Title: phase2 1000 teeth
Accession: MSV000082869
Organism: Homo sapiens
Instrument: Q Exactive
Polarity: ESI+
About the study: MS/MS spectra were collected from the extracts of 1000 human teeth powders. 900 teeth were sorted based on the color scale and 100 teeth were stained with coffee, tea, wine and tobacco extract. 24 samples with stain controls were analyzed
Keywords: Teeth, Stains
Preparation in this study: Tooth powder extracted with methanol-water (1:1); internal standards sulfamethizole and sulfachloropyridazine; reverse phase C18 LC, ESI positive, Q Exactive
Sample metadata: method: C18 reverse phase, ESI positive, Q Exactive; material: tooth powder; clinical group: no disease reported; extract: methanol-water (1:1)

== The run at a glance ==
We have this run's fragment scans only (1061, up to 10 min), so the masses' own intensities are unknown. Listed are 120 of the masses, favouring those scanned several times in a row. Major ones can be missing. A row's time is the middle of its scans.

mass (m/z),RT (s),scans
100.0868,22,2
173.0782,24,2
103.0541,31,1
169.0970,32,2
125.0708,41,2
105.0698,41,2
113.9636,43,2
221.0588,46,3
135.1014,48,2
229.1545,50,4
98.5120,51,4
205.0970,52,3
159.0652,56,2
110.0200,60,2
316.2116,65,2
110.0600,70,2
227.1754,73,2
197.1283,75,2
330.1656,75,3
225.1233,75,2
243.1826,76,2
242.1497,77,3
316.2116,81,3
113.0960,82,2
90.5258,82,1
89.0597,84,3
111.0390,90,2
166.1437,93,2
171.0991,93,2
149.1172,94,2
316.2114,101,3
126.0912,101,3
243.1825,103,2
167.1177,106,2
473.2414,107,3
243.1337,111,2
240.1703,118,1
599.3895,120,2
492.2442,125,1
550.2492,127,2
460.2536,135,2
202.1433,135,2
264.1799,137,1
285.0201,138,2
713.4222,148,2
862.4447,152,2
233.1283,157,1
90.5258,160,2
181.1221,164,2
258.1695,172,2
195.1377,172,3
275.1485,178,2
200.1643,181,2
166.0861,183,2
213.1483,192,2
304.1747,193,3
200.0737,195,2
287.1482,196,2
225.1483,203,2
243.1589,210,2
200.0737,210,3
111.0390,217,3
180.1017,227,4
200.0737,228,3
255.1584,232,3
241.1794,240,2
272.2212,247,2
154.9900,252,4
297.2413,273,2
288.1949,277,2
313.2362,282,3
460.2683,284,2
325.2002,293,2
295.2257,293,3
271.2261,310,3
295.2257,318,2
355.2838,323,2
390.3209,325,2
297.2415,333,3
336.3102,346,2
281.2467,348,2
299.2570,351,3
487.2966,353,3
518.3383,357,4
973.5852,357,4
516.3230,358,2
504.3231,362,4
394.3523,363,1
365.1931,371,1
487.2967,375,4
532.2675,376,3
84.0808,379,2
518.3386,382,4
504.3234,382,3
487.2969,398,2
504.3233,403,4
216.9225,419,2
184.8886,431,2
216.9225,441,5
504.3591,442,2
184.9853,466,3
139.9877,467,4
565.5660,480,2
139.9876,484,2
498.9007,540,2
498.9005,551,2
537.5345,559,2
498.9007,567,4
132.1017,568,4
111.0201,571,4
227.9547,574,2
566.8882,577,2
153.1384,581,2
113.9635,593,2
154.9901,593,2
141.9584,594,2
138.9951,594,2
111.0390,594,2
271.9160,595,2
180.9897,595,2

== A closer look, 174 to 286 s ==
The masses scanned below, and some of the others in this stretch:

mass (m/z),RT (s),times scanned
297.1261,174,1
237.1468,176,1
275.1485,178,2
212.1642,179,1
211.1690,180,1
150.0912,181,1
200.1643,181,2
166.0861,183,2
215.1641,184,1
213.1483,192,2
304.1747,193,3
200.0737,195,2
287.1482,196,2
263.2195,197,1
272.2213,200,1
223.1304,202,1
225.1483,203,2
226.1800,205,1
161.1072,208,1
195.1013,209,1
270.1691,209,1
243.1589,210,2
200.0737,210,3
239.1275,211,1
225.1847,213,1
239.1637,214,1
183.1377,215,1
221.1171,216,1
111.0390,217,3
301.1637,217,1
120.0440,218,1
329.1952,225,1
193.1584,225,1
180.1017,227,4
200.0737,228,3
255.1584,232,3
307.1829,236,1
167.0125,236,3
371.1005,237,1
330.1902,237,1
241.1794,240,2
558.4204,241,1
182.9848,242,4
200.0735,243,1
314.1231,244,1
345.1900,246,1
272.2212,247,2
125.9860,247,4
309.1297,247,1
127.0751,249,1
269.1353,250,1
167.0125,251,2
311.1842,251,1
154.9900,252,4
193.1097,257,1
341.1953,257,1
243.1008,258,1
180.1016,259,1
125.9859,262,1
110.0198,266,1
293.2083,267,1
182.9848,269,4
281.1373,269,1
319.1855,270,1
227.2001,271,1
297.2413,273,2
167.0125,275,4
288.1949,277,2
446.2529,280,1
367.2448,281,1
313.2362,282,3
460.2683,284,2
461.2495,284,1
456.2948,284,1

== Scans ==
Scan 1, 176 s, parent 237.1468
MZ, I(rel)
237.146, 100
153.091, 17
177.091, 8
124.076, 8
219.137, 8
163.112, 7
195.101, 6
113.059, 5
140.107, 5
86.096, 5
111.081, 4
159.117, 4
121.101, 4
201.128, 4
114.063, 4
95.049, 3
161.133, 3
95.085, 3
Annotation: Mass differences fit H2O to 219.137, C3H6 to 195.101. Fragments with one fitting formula: 163.112 C11H15O+, 161.133 C12H17+, 159.117 C12H15+, 121.101 C9H13+, 111.081 C7H11O+, 95.085 C7H11+, 95.049 C6H7O+, 86.096 C5H12N+. Often a marker: 86.096 (leucine or isoleucine immonium); isomers are possible.

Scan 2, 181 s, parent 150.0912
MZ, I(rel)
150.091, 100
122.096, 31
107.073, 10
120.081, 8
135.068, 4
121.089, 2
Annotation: [M+H]+ of 4-(Dimethylamino)benzaldehyde (C9H11NO); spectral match. CN(C)c1ccc(C=O)cc1 Ambiguous: N-(2,4-Dimethylphenyl)formamide (Cc1ccc(NC=O)c(C)c1) fits too.
Peak formulas, by exact mass:
  107.073 = C7H9N+•
  120.081 = C8H10N+
  122.096 = C8H12N+
  135.068 = C8H9NO+•
  150.091 = C9H12NO+ (precursor)

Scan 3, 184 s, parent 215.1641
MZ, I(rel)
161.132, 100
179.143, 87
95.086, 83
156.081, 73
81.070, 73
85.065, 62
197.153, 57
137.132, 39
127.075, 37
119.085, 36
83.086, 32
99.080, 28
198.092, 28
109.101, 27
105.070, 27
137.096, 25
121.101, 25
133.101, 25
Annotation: Ion C12H23O3+, likely [M+H]+ of C12H22O3; structure open. Confidence 0.82.
Peak formulas, by exact mass:
  81.070 = C6H9+
  83.086 = C6H11+
  85.065 = C5H9O+
  95.086 = C7H11+
  99.080 = C6H11O+
  105.070 = C8H9+
  109.101 = C8H13+
  119.085 = C9H11+
  121.101 = C9H13+
  127.075 = C7H11O2+
  133.101 = C10H13+
  137.096 = C9H13O+
  137.132 = C10H17+
  161.132 = C12H17+
  179.143 = C12H19O+
  197.153 = C12H21O2+

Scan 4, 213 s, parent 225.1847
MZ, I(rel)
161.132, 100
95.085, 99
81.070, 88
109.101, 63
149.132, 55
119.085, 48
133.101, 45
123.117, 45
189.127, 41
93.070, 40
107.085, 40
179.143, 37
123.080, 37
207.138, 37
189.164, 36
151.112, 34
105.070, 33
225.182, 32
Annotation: Composition C14H25O2+; not identified further. Confidence 1.00.
Peak formulas, by exact mass:
  81.070 = C6H9+
  93.070 = C7H9+
  95.085 = C7H11+
  105.070 = C8H9+
  107.085 = C8H11+
  109.101 = C8H13+
  119.085 = C9H11+
  123.080 = C8H11O+
  123.117 = C9H15+
  149.132 = C11H17+
  151.112 = C10H15O+
  161.132 = C12H17+
  179.143 = C12H19O+
  189.164 = C14H21+
  225.182 = C14H25O2+ (precursor)

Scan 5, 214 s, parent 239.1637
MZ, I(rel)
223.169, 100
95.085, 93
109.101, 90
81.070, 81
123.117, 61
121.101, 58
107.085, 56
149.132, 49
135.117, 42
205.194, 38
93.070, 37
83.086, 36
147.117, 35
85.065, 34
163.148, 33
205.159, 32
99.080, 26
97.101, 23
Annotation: Ion C14H23O3+, likely [M+H]+ of C14H22O3; structure open. Confidence 0.84.
Peak formulas, by exact mass:
  81.070 = C6H9+
  83.086 = C6H11+
  85.065 = C5H9O+
  93.070 = C7H9+
  95.085 = C7H11+
  97.101 = C7H13+
  99.080 = C6H11O+
  107.085 = C8H11+
  109.101 = C8H13+
  121.101 = C9H13+
  123.117 = C9H15+
  135.117 = C10H15+
  147.117 = C11H15+
  149.132 = C11H17+
  163.148 = C12H19+

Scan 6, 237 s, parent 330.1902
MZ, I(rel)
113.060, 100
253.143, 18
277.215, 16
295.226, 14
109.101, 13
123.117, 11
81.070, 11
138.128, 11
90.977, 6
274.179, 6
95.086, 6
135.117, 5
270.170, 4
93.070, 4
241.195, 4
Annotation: Composition C16H28NO6+; not identified further. Another ion of the same compound would help confirm this. Confidence 0.92.
Peak formulas, by exact mass:
  81.070 = C6H9+
  93.070 = C7H9+
  95.086 = C7H11+
  109.101 = C8H13+
  113.060 = C6H9O2+
  123.117 = C9H15+
  135.117 = C10H15+
  138.128 = C9H16N+
  253.143 = C14H21O4+
  270.170 = C14H24NO4+

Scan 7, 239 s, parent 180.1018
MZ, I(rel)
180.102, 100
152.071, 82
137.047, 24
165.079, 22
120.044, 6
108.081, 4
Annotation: Tentatively ethyl 4-(methylamino)benzoate, CCOC(=O)c1ccc(NC)cc1 (C10H13NO2, [M+H]+). Confidence 0.54.
Peak formulas, by exact mass:
  108.081 = C7H10N+
  120.044 = C7H6NO+
  137.047 = C7H7NO2+•
  152.071 = C8H10NO2+
  165.079 = C9H11NO2+•
  180.102 = C10H14NO2+ (precursor)
Possible structures for C10H13NO2 [M+H]+ (probability):
  0.54 ethyl 4-(methylamino)benzoate, CCOC(=O)c1ccc(NC)cc1
  0.46 not listed

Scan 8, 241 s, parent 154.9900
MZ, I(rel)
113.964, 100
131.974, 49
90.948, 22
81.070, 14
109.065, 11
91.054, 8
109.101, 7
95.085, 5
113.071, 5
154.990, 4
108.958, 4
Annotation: Probably not a sample metabolite as such: iron adduct ion, FeC4H7N2O+. Confidence 0.92.

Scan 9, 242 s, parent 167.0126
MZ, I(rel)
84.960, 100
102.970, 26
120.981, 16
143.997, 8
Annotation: Likely inorganic or metal-containing ion. Confidence 0.80.

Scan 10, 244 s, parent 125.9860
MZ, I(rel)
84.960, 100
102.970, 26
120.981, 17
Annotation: Probably not a sample metabolite as such: calcium adduct ion, CaC3H4NO2+. Confidence 0.65.

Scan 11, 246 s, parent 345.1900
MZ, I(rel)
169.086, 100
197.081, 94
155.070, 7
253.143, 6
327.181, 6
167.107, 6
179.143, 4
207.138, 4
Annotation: Tentative composition C17H29O7+. Confidence 0.66.
Peak formulas, by exact mass:
  155.070 = C8H11O3+
  167.107 = C10H15O2+
  169.086 = C9H13O3+
  179.143 = C12H19O+
  197.081 = C10H13O4+
  207.138 = C13H19O2+
  253.143 = C14H21O4+
  327.181 = C17H27O6+

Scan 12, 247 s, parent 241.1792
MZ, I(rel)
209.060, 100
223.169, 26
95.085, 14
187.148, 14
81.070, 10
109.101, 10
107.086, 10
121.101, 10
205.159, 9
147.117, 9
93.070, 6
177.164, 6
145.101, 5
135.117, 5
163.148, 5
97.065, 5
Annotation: Composition C14H25O3+; not identified further.

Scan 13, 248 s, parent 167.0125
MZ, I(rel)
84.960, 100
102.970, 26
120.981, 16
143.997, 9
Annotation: Likely inorganic or metal-containing ion. Confidence 0.80.

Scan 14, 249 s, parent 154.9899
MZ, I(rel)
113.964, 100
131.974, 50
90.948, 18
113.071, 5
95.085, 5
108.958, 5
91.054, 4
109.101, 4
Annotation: Likely inorganic or metal-containing ion. Confidence 0.80.

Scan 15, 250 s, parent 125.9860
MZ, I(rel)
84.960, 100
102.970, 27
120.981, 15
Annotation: Probably not a sample metabolite as such: calcium adduct ion, CaC3H4NO2+. Confidence 0.65.

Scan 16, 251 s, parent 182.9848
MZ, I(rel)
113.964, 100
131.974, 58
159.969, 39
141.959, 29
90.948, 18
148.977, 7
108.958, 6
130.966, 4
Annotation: Likely inorganic or metal-containing ion. Confidence 0.80.

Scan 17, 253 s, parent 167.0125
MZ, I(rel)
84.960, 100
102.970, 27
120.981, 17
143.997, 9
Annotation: Likely inorganic or metal-containing ion. Confidence 0.80.

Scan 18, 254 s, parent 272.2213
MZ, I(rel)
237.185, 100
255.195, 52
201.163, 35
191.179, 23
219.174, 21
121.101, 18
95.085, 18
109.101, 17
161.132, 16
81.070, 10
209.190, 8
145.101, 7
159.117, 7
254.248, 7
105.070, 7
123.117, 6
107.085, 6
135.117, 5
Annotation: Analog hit: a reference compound | C=CC(C)(O)CCC=C(C)C1CC=C(C)C(=O)O1 | [M+NH4]+ | delta +4.0313 | +H4. So [M+NH4]+ of C15H26O3. Treat the relationship as a lead only.
Peak formulas, by exact mass:
  81.070 = C6H9+
  95.085 = C7H11+
  105.070 = C8H9+
  107.085 = C8H11+
  109.101 = C8H13+
  121.101 = C9H13+
  123.117 = C9H15+
  135.117 = C10H15+
  145.101 = C11H13+
  159.117 = C12H15+
  161.132 = C12H17+
  191.179 = C14H23+
  201.163 = C15H21+
  209.190 = C14H25O+
  219.174 = C15H23O+
  237.185 = C15H25O2+

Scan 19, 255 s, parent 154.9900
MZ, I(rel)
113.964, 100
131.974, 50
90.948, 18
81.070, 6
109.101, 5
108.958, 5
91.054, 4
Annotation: Likely inorganic or metal-containing ion. Confidence 0.80.

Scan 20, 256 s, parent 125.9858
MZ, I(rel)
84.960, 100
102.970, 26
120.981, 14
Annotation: Probably not a sample metabolite as such: calcium adduct ion, CaC3H4NO2+. Confidence 0.65.

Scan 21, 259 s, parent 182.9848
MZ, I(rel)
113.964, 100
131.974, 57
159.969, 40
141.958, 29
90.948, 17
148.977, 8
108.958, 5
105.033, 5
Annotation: Likely inorganic or metal-containing ion. Confidence 0.80.

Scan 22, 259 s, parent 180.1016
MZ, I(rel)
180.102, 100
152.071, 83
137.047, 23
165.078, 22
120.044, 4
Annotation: Tentatively ethyl 4-(methylamino)benzoate, CCOC(=O)c1ccc(NC)cc1 (C10H13NO2, [M+H]+). Confidence 0.54. Class: Benzene and substituted derivatives.
Peak formulas, by exact mass:
  120.044 = C7H6NO+
  137.047 = C7H7NO2+•
  152.071 = C8H10NO2+
  165.078 = C9H11NO2+•
  180.102 = C10H14NO2+ (precursor)
Possible structures for C10H13NO2 [M+H]+ (probability):
  0.54 ethyl 4-(methylamino)benzoate, CCOC(=O)c1ccc(NC)cc1
  0.46 not listed

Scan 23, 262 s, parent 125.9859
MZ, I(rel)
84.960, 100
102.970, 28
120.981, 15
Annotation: Probably not a sample metabolite as such: calcium adduct ion, CaC3H4NO2+. Confidence 0.65.

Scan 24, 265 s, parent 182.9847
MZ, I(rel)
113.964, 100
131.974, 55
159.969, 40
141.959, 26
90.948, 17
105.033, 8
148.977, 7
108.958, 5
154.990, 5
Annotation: Likely inorganic or metal-containing ion. Confidence 0.80.

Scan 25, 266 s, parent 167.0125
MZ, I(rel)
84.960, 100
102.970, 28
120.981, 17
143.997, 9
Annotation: Likely inorganic or metal-containing ion. Confidence 0.80.

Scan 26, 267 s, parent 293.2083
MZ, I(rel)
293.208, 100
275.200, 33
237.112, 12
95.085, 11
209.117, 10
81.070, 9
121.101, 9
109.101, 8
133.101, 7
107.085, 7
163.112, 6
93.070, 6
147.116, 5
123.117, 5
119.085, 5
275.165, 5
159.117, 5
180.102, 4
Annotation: Tentative composition C16H30NaO3+. Another ion of the same compound would help confirm this. Confidence 0.76.
Peak formulas, by exact mass:
  81.070 = C6H9+
  93.070 = C7H9+
  95.085 = C7H11+
  107.085 = C8H11+
  109.101 = C8H13+
  119.085 = C9H11+
  121.101 = C9H13+
  123.117 = C9H15+
  133.101 = C10H13+
  147.116 = C11H15+
  159.117 = C12H15+
  293.208 = C16H30NaO3+ (precursor)

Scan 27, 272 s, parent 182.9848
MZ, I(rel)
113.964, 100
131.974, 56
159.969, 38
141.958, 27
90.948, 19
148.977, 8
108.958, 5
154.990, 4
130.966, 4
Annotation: Probably not a sample metabolite as such: iron adduct ion, FeC5H7N2O2+. Confidence 0.91.

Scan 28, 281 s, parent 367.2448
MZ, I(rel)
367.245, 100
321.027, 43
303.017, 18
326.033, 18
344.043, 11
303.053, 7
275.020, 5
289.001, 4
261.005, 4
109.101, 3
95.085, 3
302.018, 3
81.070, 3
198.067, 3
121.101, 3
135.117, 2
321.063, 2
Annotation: Tentative composition C19H36NaO5+. Another ion of the same compound would help confirm this.

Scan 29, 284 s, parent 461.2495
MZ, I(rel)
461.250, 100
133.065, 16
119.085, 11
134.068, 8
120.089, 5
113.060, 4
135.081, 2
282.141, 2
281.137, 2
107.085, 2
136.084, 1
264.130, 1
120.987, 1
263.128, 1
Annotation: Ion C24H38NaO7+, likely [M+Na]+ of C24H38O7; structure open. Another ion of the same compound would help confirm this. Confidence 0.85.
Peak formulas, by exact mass:
  107.085 = C8H11+
  113.060 = C6H9O2+
  119.085 = C9H11+
  133.065 = C9H9O+
  135.081 = C9H11O+
  263.128 = C15H19O4+
  281.137 = C15H21O5+
  461.250 = C24H38NaO7+ (precursor)

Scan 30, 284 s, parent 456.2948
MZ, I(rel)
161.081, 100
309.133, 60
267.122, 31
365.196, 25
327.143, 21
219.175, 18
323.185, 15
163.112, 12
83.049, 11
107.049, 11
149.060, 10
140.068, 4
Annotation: Appears at about the same time as scan 29, and together they fit one molecule, C24H38O7, as [M+Na]+ there and [M+NH4]+ here. That would make the ion C24H42NO7+.
Peak formulas, by exact mass:
  83.049 = C5H7O+
  107.049 = C7H7O+
  149.060 = C9H9O2+
  161.081 = C7H13O4+
  163.112 = C11H15O+
  219.175 = C15H23O+
  267.122 = C14H19O5+
  323.185 = C18H27O5+
  327.143 = C16H23O7+
Possible structures for C24H38O7 [M+NH4]+ (probability):
  0.20 CC(=O)OCC(CO)(CO)COC(=O)CCc1cc(C(C)(C)C)c(O)c(C(C)(C)C)c1 (in silico)
  0.80 not listed

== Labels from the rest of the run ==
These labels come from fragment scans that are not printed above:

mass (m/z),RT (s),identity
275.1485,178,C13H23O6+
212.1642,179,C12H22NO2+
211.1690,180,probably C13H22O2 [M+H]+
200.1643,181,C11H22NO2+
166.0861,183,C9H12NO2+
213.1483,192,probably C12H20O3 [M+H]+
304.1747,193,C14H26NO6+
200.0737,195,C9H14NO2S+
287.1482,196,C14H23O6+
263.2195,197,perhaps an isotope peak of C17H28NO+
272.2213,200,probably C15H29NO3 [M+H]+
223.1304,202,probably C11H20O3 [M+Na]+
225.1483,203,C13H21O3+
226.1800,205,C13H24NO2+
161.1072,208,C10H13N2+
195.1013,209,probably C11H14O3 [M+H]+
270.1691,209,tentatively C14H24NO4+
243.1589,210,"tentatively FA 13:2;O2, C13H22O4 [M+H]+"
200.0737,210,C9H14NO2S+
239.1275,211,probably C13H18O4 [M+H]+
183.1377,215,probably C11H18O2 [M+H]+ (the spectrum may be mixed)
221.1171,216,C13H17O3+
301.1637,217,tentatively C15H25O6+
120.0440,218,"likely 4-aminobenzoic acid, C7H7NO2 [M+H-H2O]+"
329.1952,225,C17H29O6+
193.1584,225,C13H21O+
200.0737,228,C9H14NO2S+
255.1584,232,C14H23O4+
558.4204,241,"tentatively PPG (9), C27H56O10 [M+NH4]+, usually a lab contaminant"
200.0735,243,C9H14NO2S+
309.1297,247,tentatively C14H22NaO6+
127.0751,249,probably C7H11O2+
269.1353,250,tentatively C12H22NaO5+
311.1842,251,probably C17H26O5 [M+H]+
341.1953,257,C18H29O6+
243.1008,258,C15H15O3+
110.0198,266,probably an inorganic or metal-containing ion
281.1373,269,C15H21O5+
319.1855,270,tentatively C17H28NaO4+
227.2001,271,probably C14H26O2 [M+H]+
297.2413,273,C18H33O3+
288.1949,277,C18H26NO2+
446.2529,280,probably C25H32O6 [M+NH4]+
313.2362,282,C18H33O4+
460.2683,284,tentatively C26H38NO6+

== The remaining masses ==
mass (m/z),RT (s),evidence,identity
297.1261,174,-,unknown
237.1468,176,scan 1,unknown
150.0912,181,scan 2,"putatively 4-(Dimethylamino)benzaldehyde or an isomer, C9H11NO [M+H]+, usually a lab contaminant"
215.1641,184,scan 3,probably C12H22O3 [M+H]+
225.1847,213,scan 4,C14H25O2+
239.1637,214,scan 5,probably C14H22O3 [M+H]+
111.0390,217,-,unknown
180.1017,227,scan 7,"tentatively ethyl 4-(methylamino)benzoate, C10H13NO2 [M+H]+"
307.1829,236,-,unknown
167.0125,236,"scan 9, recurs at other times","probably an inorganic or metal-containing ion (perhaps background, or a peak's tail)"
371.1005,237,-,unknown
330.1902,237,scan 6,probably C16H28NO6+
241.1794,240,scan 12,probably C14H25O3+
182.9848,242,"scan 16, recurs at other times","probably an inorganic or metal-containing ion (perhaps background, or a peak's tail)"
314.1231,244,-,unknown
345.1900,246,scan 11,tentatively C17H29O7+
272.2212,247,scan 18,probably C15H26O3 [M+NH4]+
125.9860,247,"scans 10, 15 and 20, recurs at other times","probably a calcium adduct ion (perhaps background, or a peak's tail)"
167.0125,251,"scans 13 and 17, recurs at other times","probably an inorganic or metal-containing ion (perhaps background, or a peak's tail)"
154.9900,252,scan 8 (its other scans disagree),probably an iron adduct ion
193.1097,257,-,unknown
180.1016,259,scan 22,"tentatively ethyl 4-(methylamino)benzoate, C10H13NO2 [M+H]+"
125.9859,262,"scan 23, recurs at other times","probably a calcium adduct ion (perhaps background, or a peak's tail)"
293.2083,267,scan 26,tentatively C16H30NaO3+
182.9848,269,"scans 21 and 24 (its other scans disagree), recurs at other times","probably an inorganic or metal-containing ion (perhaps background, or a peak's tail)"
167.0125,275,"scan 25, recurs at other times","probably an inorganic or metal-containing ion (perhaps background, or a peak's tail)"
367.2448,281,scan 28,tentatively C19H36NaO5+
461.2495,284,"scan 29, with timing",probably [M+Na]+ of the molecule that gives 456.2948 (C24H38O7)
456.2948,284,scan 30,probably C24H38O7 [M+NH4]+

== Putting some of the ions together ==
- At 284 s, 2 masses probably come from one molecule, C24H38O7: 456.2948 [M+NH4]+ and 461.2495 [M+Na]+.